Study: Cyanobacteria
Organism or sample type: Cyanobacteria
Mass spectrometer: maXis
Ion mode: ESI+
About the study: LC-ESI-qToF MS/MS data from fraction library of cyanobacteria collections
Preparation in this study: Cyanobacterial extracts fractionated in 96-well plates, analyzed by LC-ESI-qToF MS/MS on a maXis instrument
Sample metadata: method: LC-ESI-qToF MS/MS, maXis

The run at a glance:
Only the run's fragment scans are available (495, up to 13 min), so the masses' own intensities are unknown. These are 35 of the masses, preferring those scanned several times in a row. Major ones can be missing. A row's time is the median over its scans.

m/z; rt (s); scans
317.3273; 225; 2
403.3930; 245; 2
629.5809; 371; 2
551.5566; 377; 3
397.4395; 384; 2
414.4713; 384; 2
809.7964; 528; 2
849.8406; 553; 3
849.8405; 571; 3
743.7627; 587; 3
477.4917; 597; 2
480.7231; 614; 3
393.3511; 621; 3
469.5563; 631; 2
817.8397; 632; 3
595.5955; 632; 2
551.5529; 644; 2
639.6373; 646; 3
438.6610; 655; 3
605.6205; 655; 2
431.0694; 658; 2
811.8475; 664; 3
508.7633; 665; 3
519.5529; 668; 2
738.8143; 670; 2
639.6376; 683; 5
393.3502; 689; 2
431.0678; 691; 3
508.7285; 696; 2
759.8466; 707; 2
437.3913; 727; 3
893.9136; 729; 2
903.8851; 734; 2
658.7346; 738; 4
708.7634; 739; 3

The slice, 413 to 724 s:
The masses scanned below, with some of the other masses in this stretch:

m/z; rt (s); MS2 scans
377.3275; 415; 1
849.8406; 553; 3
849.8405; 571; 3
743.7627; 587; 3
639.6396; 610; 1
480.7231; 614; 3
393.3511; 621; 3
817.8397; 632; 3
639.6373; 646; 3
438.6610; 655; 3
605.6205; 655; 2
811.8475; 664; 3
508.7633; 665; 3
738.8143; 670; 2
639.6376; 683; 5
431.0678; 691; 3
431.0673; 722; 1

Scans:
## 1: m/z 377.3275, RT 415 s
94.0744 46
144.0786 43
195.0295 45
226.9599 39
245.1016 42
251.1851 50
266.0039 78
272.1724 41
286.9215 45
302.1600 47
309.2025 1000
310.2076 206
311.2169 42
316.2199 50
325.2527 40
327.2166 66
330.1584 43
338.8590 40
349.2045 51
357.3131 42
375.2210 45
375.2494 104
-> Best ion formula, uncertain: C21H45O5+. This scan alone may not settle the call. Much of the strong signal is not assigned to this ion.

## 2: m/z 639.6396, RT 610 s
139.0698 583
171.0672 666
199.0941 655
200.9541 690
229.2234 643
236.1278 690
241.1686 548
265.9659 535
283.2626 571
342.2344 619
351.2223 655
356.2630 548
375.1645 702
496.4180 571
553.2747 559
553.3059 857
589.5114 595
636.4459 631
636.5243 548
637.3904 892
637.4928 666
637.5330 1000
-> Best ion formula, uncertain: C40H83N2O3+. This ion alone may not settle the call.

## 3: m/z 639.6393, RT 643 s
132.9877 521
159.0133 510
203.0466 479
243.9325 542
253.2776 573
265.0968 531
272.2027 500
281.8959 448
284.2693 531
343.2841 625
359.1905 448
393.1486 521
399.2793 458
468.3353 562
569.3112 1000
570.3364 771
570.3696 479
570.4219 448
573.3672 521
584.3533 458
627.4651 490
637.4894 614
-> Best ion formula, uncertain: C40H83N2O3+. This ion alone may not settle the call.

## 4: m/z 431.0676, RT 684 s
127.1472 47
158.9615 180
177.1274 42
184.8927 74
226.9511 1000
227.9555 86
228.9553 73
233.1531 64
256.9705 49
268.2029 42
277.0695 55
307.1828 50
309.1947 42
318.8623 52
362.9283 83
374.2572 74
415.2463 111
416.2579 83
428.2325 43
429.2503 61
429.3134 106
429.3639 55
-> Likely inorganic or metal-containing ion. This scan alone may not settle the call. Estimated probability 0.65.

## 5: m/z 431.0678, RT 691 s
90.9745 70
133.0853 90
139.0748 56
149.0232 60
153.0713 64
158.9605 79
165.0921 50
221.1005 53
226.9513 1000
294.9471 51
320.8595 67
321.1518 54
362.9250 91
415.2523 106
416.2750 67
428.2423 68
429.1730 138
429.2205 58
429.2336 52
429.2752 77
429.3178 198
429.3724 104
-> Likely inorganic or metal-containing ion. This scan alone may not settle the call. Estimated probability 0.66.

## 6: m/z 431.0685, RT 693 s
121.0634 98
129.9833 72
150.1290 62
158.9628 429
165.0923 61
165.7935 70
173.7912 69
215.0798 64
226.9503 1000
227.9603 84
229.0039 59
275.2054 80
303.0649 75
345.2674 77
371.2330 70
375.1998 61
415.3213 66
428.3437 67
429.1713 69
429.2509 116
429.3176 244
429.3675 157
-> Likely inorganic or metal-containing ion. This scan alone may not settle the call. Estimated probability 0.67.

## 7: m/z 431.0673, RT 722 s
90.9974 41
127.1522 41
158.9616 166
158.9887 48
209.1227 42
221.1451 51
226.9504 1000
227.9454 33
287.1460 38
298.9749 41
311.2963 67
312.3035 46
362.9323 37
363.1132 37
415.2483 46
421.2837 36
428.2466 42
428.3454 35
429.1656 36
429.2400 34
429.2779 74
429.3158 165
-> Likely inorganic or metal-containing ion. This scan alone may not settle the call. Estimated probability 0.58.

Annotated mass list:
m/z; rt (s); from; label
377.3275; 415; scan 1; tentatively C21H45O5+ (the spectrum may be mixed)
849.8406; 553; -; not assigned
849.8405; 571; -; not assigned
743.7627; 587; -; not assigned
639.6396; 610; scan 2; tentatively C40H83N2O3+
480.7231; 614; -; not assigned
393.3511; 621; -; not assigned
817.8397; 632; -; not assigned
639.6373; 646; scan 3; tentatively C40H83N2O3+
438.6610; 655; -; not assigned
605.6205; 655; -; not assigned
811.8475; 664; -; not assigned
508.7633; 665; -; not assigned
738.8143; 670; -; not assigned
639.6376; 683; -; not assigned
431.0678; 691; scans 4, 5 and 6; probably an inorganic or metal-containing ion
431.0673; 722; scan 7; probably an inorganic or metal-containing ion